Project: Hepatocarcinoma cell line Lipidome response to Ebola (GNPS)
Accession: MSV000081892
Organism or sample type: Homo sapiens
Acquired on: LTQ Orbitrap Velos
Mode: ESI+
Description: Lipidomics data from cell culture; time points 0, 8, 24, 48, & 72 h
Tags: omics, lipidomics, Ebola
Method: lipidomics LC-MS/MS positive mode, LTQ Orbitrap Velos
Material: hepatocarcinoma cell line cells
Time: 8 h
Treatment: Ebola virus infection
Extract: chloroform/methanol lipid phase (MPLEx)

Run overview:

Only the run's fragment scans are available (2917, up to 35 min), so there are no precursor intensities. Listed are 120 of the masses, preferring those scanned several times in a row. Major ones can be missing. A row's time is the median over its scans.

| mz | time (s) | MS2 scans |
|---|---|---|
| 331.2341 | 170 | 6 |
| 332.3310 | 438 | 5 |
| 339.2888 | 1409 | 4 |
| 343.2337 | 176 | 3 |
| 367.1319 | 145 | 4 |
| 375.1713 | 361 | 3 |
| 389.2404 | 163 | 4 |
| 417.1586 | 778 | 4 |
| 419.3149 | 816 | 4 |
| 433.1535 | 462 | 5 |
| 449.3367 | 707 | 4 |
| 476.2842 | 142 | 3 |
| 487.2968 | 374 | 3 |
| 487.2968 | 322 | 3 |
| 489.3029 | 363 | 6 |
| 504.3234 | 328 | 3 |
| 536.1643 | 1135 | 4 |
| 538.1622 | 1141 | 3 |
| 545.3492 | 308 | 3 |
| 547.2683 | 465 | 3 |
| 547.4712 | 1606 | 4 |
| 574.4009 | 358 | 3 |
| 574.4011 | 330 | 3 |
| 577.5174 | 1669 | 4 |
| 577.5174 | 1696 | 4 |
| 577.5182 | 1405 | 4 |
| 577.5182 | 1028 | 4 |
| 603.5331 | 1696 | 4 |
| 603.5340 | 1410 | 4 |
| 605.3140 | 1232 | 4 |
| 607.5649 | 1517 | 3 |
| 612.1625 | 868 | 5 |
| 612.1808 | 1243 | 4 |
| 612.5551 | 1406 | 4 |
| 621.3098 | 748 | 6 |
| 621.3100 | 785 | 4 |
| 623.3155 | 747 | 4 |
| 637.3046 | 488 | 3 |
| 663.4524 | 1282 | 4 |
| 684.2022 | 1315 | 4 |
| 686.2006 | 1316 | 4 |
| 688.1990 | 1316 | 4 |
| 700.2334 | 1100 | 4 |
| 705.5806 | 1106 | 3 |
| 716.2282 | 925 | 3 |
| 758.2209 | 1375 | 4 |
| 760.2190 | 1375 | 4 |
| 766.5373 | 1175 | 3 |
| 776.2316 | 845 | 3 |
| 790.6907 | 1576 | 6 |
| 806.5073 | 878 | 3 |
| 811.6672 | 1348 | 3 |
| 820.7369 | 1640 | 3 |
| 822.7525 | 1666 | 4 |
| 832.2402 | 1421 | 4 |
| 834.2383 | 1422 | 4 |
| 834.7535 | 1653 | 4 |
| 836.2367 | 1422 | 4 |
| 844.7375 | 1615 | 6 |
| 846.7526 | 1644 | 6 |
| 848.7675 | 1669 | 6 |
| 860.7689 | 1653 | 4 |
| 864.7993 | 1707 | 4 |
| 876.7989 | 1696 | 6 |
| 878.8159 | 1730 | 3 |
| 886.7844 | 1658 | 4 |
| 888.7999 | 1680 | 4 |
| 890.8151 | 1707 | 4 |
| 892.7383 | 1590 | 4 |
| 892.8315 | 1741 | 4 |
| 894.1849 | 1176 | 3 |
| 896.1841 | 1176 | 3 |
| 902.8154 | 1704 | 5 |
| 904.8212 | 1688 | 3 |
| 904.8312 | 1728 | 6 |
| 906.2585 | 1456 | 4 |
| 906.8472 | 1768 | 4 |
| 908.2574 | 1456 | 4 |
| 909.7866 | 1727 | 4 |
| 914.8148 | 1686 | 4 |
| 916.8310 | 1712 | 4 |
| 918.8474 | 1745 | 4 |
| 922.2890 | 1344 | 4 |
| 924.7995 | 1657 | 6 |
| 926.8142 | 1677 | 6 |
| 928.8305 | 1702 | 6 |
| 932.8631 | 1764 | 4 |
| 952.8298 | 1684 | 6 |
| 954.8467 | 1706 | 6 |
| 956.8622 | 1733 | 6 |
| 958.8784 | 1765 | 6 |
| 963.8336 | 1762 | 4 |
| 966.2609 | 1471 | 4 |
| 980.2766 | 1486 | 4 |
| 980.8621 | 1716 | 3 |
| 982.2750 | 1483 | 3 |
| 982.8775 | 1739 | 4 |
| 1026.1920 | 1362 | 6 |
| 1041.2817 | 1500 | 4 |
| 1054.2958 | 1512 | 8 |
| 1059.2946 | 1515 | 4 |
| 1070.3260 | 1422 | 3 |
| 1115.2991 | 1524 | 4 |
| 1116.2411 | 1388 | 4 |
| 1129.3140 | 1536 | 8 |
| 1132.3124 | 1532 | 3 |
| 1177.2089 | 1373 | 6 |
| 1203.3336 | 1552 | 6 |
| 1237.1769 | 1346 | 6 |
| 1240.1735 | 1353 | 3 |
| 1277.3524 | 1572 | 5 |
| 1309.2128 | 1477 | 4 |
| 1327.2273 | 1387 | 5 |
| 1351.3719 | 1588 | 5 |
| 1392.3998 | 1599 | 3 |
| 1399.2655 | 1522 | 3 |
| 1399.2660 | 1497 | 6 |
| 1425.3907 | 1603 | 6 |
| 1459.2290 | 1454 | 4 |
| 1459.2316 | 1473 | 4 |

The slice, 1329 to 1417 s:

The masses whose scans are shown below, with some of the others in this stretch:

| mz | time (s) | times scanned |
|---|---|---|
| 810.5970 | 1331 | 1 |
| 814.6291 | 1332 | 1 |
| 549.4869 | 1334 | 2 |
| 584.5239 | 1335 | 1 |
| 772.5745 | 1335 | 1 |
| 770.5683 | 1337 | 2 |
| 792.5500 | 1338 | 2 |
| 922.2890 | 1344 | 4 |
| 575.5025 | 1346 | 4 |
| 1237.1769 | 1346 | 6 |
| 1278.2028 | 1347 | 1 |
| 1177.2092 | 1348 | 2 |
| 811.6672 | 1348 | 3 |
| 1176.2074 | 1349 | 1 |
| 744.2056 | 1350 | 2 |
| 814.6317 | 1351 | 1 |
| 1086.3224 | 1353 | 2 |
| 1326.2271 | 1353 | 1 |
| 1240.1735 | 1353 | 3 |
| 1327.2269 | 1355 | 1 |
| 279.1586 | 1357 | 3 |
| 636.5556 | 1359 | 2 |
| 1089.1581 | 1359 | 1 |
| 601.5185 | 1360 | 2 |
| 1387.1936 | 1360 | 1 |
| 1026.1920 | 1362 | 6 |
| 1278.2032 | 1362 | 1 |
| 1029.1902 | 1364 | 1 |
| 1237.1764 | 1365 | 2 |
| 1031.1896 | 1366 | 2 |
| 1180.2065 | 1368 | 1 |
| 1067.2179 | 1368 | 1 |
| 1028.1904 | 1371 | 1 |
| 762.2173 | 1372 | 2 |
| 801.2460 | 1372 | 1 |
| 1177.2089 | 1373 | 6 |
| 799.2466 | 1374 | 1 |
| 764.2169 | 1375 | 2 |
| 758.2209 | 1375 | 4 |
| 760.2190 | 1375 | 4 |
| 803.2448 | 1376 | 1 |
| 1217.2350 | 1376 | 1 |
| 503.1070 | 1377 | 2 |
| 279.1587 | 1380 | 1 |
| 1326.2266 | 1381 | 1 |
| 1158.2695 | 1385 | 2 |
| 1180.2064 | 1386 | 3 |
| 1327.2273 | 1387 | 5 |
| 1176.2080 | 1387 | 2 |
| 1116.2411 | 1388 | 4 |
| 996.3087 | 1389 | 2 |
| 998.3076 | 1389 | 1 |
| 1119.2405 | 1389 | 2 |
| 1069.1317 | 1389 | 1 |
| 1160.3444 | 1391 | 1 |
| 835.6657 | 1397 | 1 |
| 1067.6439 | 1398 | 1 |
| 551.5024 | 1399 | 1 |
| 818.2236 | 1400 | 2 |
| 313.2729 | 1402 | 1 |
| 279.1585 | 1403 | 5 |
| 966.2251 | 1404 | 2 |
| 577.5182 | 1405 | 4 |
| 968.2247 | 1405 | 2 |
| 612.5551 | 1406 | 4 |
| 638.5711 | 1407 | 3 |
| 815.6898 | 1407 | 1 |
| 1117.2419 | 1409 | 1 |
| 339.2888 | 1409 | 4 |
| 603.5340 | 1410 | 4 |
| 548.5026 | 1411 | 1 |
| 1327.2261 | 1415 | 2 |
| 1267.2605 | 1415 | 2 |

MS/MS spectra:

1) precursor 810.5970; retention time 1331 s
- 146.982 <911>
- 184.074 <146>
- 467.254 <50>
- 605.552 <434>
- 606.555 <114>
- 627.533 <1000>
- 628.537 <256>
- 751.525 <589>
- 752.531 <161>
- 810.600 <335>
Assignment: Ion formula C44H86NNaO8P+; adduct and structure open. Likely class: Glycerophospholipids.
Assigned peaks: 810.600 precursor; 751.525 C41H77NaO8P+; 605.552 C39H73O4+; 467.254 C23H41NaO6P+; 146.982 C2H5NaO4P+

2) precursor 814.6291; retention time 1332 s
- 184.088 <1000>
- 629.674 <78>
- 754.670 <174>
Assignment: Likely formula C46H88NO8P ([M+H]+, ion C46H89NO8P+). Likely class: Glycerophospholipids. A better scan would help confirm this.

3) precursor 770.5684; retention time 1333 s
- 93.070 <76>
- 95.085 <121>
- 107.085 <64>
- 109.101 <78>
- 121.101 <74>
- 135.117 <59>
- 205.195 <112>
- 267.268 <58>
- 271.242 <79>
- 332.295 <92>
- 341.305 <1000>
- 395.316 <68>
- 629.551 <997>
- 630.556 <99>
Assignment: Fragments are those of a phosphatidylethanolamine. Mass fits PE 38:3, C43H80NO8P, as [M+H]+. Only the total of carbons and double bonds is known.
Assigned peaks: 629.551 C41H73O4+; 395.316 C24H43O4+; 341.305 C21H41O3+; 332.295 C22H38NO+; 271.242 C20H31+; 267.268 C18H35O+; 205.195 C15H25+; 135.117 C10H15+; 121.101 C9H13+; 109.101 C8H13+; 107.085 C8H11+; 95.085 C7H11+; 93.070 C7H9+

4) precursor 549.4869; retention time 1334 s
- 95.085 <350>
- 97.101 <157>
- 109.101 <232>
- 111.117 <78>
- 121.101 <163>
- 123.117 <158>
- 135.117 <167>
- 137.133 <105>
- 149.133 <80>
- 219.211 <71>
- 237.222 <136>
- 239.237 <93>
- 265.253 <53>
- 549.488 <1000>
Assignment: Likely formula C35H66O5 ([M+H-H2O]+, ion C35H65O4+). Likely class: Glycerolipids.
Assigned peaks: 549.488 precursor; 265.253 C18H33O+; 239.237 C16H31O+; 237.222 C16H29O+; 219.211 C16H27+; 149.133 C11H17+; 137.133 C10H17+; 135.117 C10H15+; 123.117 C9H15+; 121.101 C9H13+; 111.117 C8H15+; 109.101 C8H13+; 97.101 C7H13+; 95.085 C7H11+

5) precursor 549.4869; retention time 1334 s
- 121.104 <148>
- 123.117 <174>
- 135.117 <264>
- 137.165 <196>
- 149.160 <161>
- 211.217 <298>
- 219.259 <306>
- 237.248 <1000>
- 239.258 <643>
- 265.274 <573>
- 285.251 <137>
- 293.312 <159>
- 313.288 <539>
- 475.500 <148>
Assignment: Best ion formula, uncertain: C35H65O4+. Some main peaks are unassigned, so the spectrum may be mixed.

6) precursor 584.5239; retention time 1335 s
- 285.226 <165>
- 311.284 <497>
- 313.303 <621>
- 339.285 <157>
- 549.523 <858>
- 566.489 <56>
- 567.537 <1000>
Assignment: Best ion formula, uncertain: C35H70NO5+. A better scan would help confirm this. Some main peaks are unassigned, so the spectrum may be mixed.

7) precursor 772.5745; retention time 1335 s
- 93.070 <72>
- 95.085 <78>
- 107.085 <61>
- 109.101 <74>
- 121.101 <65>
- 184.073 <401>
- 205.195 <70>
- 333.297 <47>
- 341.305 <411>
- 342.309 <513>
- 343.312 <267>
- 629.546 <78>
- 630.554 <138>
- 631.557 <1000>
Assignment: Best ion formula, uncertain: C43H81NO8P+. The selected precursor is its M+2 isotope peak.

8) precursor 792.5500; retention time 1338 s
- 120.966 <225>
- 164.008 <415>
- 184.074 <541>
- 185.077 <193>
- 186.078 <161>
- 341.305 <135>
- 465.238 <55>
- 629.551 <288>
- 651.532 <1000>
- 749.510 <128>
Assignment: Elutes with scan 3, and together they fit one molecule, C43H80NO8P, as [M+H]+ there and [M+Na]+ here. That would make the ion C43H80NNaO8P+.
Assigned peaks: 749.510 C41H75NaO8P+; 651.532 C41H72NaO4+; 629.551 C41H73O4+; 465.238 C23H39NaO6P+; 341.305 C21H41O3+; 164.008 C2H8NNaO4P+

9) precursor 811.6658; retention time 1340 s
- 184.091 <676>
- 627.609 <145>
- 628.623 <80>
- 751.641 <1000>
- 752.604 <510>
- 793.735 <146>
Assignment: Ion formula C47H92N2O6P+; adduct and structure open. A better scan would help confirm this.

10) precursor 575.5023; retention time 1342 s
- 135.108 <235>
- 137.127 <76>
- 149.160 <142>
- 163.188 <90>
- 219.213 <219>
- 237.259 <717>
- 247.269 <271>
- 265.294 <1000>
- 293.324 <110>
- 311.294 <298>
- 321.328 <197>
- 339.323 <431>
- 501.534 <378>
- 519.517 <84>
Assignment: Best ion formula, uncertain: C37H67O4+.

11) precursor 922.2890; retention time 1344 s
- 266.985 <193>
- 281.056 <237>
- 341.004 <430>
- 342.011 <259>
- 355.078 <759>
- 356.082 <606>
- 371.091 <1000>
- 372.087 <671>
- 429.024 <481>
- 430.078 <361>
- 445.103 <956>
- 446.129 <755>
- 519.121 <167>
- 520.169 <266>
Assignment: Reads as siloxane background ion. A better scan would help confirm this.

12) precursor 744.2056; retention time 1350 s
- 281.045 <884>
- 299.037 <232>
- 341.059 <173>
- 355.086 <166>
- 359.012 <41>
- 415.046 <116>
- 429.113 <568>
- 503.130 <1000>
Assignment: Reads as siloxane background ion. A better scan would help confirm this.

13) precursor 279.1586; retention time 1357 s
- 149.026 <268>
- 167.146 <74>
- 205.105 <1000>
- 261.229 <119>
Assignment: Ion formula C16H23O4+; adduct and structure open. A better scan would help confirm this. Some main peaks are unassigned, so the spectrum may be mixed.

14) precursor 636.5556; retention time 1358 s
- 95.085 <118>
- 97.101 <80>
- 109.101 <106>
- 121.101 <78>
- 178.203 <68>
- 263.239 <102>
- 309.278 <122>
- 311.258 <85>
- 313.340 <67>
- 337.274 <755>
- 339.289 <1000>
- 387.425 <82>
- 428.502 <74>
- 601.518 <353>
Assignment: The fragments point to diacylglycerol: DG 18:1_18:2, C39H70O5, [M+NH4]+. Chain lengths come from the fragments; sn-positions and double-bond positions are open.
Assigned peaks: 601.518 C39H69O4+; 339.289 C21H39O3+; 337.274 C21H37O3+; 311.258 C19H35O3+; 309.278 C20H37O2+; 121.101 C9H13+; 109.101 C8H13+; 97.101 C7H13+; 95.085 C7H11+

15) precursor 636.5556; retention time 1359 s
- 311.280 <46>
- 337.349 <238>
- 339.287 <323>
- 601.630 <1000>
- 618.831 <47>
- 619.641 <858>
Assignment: Ion formula C39H74NO5+; adduct and structure open. A better scan would help confirm this. Some main peaks are unassigned, so the spectrum may be mixed.

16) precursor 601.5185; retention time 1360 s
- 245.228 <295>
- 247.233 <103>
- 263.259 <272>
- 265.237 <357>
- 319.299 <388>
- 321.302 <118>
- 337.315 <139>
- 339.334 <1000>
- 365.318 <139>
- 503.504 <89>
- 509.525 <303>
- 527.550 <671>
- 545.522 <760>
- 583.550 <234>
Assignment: Best ion formula, uncertain: C39H69O4+. Some main peaks are unassigned, so the spectrum may be mixed.

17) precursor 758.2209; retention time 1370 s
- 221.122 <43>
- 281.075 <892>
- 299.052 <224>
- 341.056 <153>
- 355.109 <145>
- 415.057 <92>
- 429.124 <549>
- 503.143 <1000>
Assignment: Reads as siloxane background ion. A better scan would help confirm this.

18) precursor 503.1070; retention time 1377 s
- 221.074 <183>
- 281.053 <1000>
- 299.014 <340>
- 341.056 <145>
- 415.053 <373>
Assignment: Reads as siloxane background ion. A better scan would help confirm this.

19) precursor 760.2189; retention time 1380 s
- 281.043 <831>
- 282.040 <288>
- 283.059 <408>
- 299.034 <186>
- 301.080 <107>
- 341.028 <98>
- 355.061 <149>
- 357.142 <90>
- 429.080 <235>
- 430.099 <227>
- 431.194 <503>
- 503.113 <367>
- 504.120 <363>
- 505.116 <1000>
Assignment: Reads as siloxane background ion. A better scan would help confirm this.

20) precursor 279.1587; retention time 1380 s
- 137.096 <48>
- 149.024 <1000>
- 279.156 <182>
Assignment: Likely formula C16H22O4 ([M+H]+, ion C16H23O4+). Likely class: Benzene and substituted derivatives.
Assigned peaks: 279.156 precursor; 149.024 C8H5O3+; 137.096 C9H13O+

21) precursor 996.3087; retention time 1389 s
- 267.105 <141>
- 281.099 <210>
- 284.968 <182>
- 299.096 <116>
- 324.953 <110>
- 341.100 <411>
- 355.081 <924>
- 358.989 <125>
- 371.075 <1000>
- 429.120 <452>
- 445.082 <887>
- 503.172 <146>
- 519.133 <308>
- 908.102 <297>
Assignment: Reads as siloxane background ion. A better scan would help confirm this.

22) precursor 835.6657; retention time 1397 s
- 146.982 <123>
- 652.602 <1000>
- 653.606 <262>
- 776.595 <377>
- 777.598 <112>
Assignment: Likely formula C47H93N2O6P ([M+Na]+, ion C47H93N2NaO6P+). Likely class: Sphingolipids.
Assigned peaks: 776.595 C44H84NNaO6P+; 146.982 C2H5NaO4P+

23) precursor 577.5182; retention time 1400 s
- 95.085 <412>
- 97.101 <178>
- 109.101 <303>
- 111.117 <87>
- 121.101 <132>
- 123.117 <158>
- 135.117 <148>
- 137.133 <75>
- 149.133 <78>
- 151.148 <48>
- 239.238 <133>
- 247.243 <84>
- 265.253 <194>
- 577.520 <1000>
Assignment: Ion formula C37H69O4+; adduct and structure open. Likely class: Glycerolipids.
Assigned peaks: 577.520 precursor; 265.253 C18H33O+; 247.243 C18H31+; 239.238 C16H31O+; 151.148 C11H19+; 149.133 C11H17+; 137.133 C10H17+; 135.117 C10H15+; 123.117 C9H15+; 121.101 C9H13+; 111.117 C8H15+; 109.101 C8H13+; 97.101 C7H13+; 95.085 C7H11+

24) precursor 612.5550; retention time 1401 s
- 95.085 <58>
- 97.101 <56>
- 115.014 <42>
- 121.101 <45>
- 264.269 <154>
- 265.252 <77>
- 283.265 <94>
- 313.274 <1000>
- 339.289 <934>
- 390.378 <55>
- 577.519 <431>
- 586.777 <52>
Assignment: [M+NH4]+ of DG 16:0_18:1, C37H70O5 (rule-based lipid annotation). Chain lengths come from the fragments; sn-positions and double-bond positions are open.
Assigned peaks: 577.519 C37H69O4+; 339.289 C21H39O3+; 313.274 C19H37O3+; 265.252 C18H33O+; 264.269 C18H34N+; 121.101 C9H13+; 97.101 C7H13+; 95.085 C7H11+

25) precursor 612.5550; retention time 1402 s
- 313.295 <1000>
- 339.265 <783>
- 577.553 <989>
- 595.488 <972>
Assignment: Best ion formula, uncertain: C37H74NO5+. A better scan would help confirm this. Some main peaks are unassigned, so the spectrum may be mixed.

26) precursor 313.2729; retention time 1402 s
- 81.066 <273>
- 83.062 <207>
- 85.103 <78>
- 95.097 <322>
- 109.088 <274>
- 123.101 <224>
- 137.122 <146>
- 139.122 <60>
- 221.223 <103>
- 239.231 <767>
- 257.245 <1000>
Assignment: Best ion formula, uncertain: C19H37O3+. A better scan would help confirm this. Some main peaks are unassigned, so the spectrum may be mixed.

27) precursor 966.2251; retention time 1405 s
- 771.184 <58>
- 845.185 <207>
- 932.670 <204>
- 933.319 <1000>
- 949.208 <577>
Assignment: Reads as siloxane background ion. A better scan would help confirm this.

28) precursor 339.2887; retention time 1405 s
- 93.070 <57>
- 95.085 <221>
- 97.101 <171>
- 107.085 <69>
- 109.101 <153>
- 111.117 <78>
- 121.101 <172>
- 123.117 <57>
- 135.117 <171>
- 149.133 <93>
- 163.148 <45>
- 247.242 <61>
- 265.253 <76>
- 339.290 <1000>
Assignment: Ion formula C21H39O3+; adduct and structure open.
Assigned peaks: 339.290 precursor; 265.253 C18H33O+; 247.242 C18H31+; 163.148 C12H19+; 149.133 C11H17+; 135.117 C10H15+; 123.117 C9H15+; 121.101 C9H13+; 111.117 C8H15+; 109.101 C8H13+; 107.085 C8H11+; 97.101 C7H13+; 95.085 C7H11+; 93.070 C7H9+

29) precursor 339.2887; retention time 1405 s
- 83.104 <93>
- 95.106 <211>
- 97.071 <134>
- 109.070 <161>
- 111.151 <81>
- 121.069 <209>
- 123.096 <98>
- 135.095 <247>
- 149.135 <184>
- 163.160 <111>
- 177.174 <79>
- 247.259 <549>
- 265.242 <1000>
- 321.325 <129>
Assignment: Ion formula C21H39O3+; adduct and structure open. A better scan would help confirm this. Some main peaks are unassigned, so the spectrum may be mixed.

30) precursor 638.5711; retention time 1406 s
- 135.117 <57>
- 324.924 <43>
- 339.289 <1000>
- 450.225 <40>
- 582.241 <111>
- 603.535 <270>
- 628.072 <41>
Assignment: Level 3: DG 18:1_18:1 | C39H72O5 | [M+NH4]+. Chain lengths come from the fragments; sn-positions and double-bond positions are open.
Assigned peaks: 603.535 C39H71O4+; 339.289 C21H39O3+; 135.117 C10H15+

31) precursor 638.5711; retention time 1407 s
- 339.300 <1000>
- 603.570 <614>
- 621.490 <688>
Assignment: Best ion formula, uncertain: C39H76NO5+. Some main peaks are unassigned, so the spectrum may be mixed.

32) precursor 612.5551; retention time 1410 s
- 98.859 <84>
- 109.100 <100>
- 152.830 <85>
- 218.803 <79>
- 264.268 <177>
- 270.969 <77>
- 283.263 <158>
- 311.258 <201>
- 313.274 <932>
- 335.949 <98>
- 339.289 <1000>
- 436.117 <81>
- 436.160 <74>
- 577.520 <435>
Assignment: [M+NH4]+ of DG 16:0_18:1, C37H70O5 (rule-based lipid annotation). Chain lengths come from the fragments; sn-positions and double-bond positions are open.
Assigned peaks: 577.520 C37H69O4+; 339.289 C21H39O3+; 313.274 C19H37O3+; 311.258 C19H35O3+; 283.263 C18H35O2+; 264.268 C18H34N+

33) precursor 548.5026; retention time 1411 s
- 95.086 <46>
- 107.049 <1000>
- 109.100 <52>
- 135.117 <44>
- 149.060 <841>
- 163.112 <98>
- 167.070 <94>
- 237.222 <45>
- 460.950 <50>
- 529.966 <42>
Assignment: Likely Irganox 1076, CCCCCCCCCCCCCCCCCCOC(=O)CCc1cc(C(C)(C)C)c(O)c(C(C)(C)C)c1 or a close isomer (C35H62O3, [M+NH4]+). Likely class: Fatty Acyls.
Assigned peaks: 237.222 C16H29O+; 167.070 C9H11O3+; 163.112 C11H15O+; 149.060 C9H9O2+; 135.117 C10H15+; 109.100 C8H13+; 107.049 C7H7O+; 95.086 C7H11+

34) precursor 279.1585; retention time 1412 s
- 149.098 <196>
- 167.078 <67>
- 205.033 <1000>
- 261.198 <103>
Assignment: Ion formula C16H23O4+; adduct and structure open. A better scan would help confirm this. Some main peaks are unassigned, so the spectrum may be mixed.

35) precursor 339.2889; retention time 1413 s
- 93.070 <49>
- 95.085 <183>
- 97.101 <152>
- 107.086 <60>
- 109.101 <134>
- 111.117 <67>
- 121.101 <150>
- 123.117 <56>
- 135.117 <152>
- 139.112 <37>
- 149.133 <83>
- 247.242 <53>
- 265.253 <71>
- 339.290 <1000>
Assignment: Ion formula C21H39O3+; adduct and structure open.
Assigned peaks: 339.290 precursor; 265.253 C18H33O+; 247.242 C18H31+; 149.133 C11H17+; 139.112 C9H15O+; 135.117 C10H15+; 123.117 C9H15+; 121.101 C9H13+; 111.117 C8H15+; 109.101 C8H13+; 107.086 C8H11+; 97.101 C7H13+; 95.085 C7H11+; 93.070 C7H9+

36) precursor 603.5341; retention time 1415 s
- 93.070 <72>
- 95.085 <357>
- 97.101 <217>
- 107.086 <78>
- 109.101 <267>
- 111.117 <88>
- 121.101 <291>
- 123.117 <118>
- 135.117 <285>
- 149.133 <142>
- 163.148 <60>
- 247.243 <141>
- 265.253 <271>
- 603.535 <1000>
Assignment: Likely formula C39H72O5 ([M+H-H2O]+, ion C39H71O4+). Likely class: Glycerolipids.
Assigned peaks: 603.535 precursor; 265.253 C18H33O+; 247.243 C18H31+; 163.148 C12H19+; 149.133 C11H17+; 135.117 C10H15+; 123.117 C9H15+; 121.101 C9H13+; 111.117 C8H15+; 109.101 C8H13+; 107.086 C8H11+; 97.101 C7H13+; 95.085 C7H11+; 93.070 C7H9+

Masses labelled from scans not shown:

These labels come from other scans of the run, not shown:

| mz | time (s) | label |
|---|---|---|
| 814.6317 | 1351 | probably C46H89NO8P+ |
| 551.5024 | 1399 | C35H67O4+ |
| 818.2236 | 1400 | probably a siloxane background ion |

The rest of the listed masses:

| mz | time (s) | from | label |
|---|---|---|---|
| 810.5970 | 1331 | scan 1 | C44H86NNaO8P+ |
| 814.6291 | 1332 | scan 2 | probably C46H88NO8P [M+H]+ |
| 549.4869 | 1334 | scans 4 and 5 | probably C35H66O5 [M+H-H2O]+ |
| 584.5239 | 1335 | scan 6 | tentatively C35H70NO5+ (the spectrum may be mixed) |
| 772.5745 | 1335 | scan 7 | perhaps an isotope peak of C43H81NO8P+ |
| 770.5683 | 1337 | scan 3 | PE 38:3, C43H80NO8P [M+H]+ |
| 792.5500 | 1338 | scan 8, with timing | probably [M+Na]+ of the molecule that gives 770.5683 (PE 38:3) |
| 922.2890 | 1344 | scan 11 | probably a siloxane background ion |
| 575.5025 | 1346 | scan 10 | tentatively C37H67O4+ |
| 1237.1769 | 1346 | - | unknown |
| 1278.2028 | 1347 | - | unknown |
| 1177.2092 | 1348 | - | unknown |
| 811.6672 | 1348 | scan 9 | probably C47H92N2O6P+ |
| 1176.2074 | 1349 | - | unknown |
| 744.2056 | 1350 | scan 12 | probably a siloxane background ion |
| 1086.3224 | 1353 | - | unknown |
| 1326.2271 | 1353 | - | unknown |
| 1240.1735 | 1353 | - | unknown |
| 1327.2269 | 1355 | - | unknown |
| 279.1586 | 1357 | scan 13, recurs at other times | probably C16H23O4+ (the spectrum may be mixed) (perhaps background, or a peak's tail) |
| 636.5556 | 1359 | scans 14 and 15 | DG 18:1_18:2, C39H70O5 [M+NH4]+ |
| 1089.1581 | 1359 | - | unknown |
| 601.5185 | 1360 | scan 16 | tentatively C39H69O4+ (the spectrum may be mixed) |
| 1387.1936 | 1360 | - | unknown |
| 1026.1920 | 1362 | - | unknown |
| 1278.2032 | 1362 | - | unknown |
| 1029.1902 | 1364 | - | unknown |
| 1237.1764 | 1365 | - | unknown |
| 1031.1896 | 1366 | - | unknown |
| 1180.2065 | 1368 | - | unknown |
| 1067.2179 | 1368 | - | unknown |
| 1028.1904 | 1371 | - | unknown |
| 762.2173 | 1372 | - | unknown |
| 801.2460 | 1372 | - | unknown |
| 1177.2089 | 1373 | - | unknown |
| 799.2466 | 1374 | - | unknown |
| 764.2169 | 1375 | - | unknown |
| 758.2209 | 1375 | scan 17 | probably a siloxane background ion |
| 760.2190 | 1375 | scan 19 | probably a siloxane background ion |
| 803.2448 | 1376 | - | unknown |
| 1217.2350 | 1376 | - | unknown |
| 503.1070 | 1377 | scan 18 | probably a siloxane background ion |
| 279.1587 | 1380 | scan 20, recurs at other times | probably C16H22O4 [M+H]+ (perhaps background, or a peak's tail) |
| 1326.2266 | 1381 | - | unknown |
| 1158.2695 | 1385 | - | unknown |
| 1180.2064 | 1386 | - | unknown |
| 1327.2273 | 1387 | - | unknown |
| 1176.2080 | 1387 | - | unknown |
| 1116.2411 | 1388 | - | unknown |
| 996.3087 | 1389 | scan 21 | probably a siloxane background ion |
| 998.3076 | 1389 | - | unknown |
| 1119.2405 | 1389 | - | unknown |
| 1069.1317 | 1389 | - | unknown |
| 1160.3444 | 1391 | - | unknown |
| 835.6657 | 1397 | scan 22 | probably C47H93N2O6P [M+Na]+ |
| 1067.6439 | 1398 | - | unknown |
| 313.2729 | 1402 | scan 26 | tentatively C19H37O3+ (the spectrum may be mixed) |
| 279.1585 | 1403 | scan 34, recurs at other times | probably C16H23O4+ (the spectrum may be mixed) (perhaps background, or a peak's tail) |
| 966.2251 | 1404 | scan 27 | probably a siloxane background ion |
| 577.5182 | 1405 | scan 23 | C37H69O4+ |
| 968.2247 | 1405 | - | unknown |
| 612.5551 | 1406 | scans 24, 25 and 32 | DG 16:0_18:1, C37H70O5 [M+NH4]+ |
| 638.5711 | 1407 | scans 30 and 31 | DG 18:1_18:1, C39H72O5 [M+NH4]+ |
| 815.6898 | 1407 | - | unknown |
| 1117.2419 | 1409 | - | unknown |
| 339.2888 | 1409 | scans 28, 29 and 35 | C21H39O3+ |
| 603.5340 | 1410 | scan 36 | probably C39H72O5 [M+H-H2O]+ |
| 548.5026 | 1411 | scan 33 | likely Irganox 1076 or an isomer, C35H62O3 [M+NH4]+, usually a lab contaminant |
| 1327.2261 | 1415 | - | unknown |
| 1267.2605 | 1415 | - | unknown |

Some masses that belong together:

- At 1337 s, 2 masses probably come from one molecule, PE 38:3 (C43H80NO8P): 770.5683 [M+H]+ and 792.5500 [M+Na]+.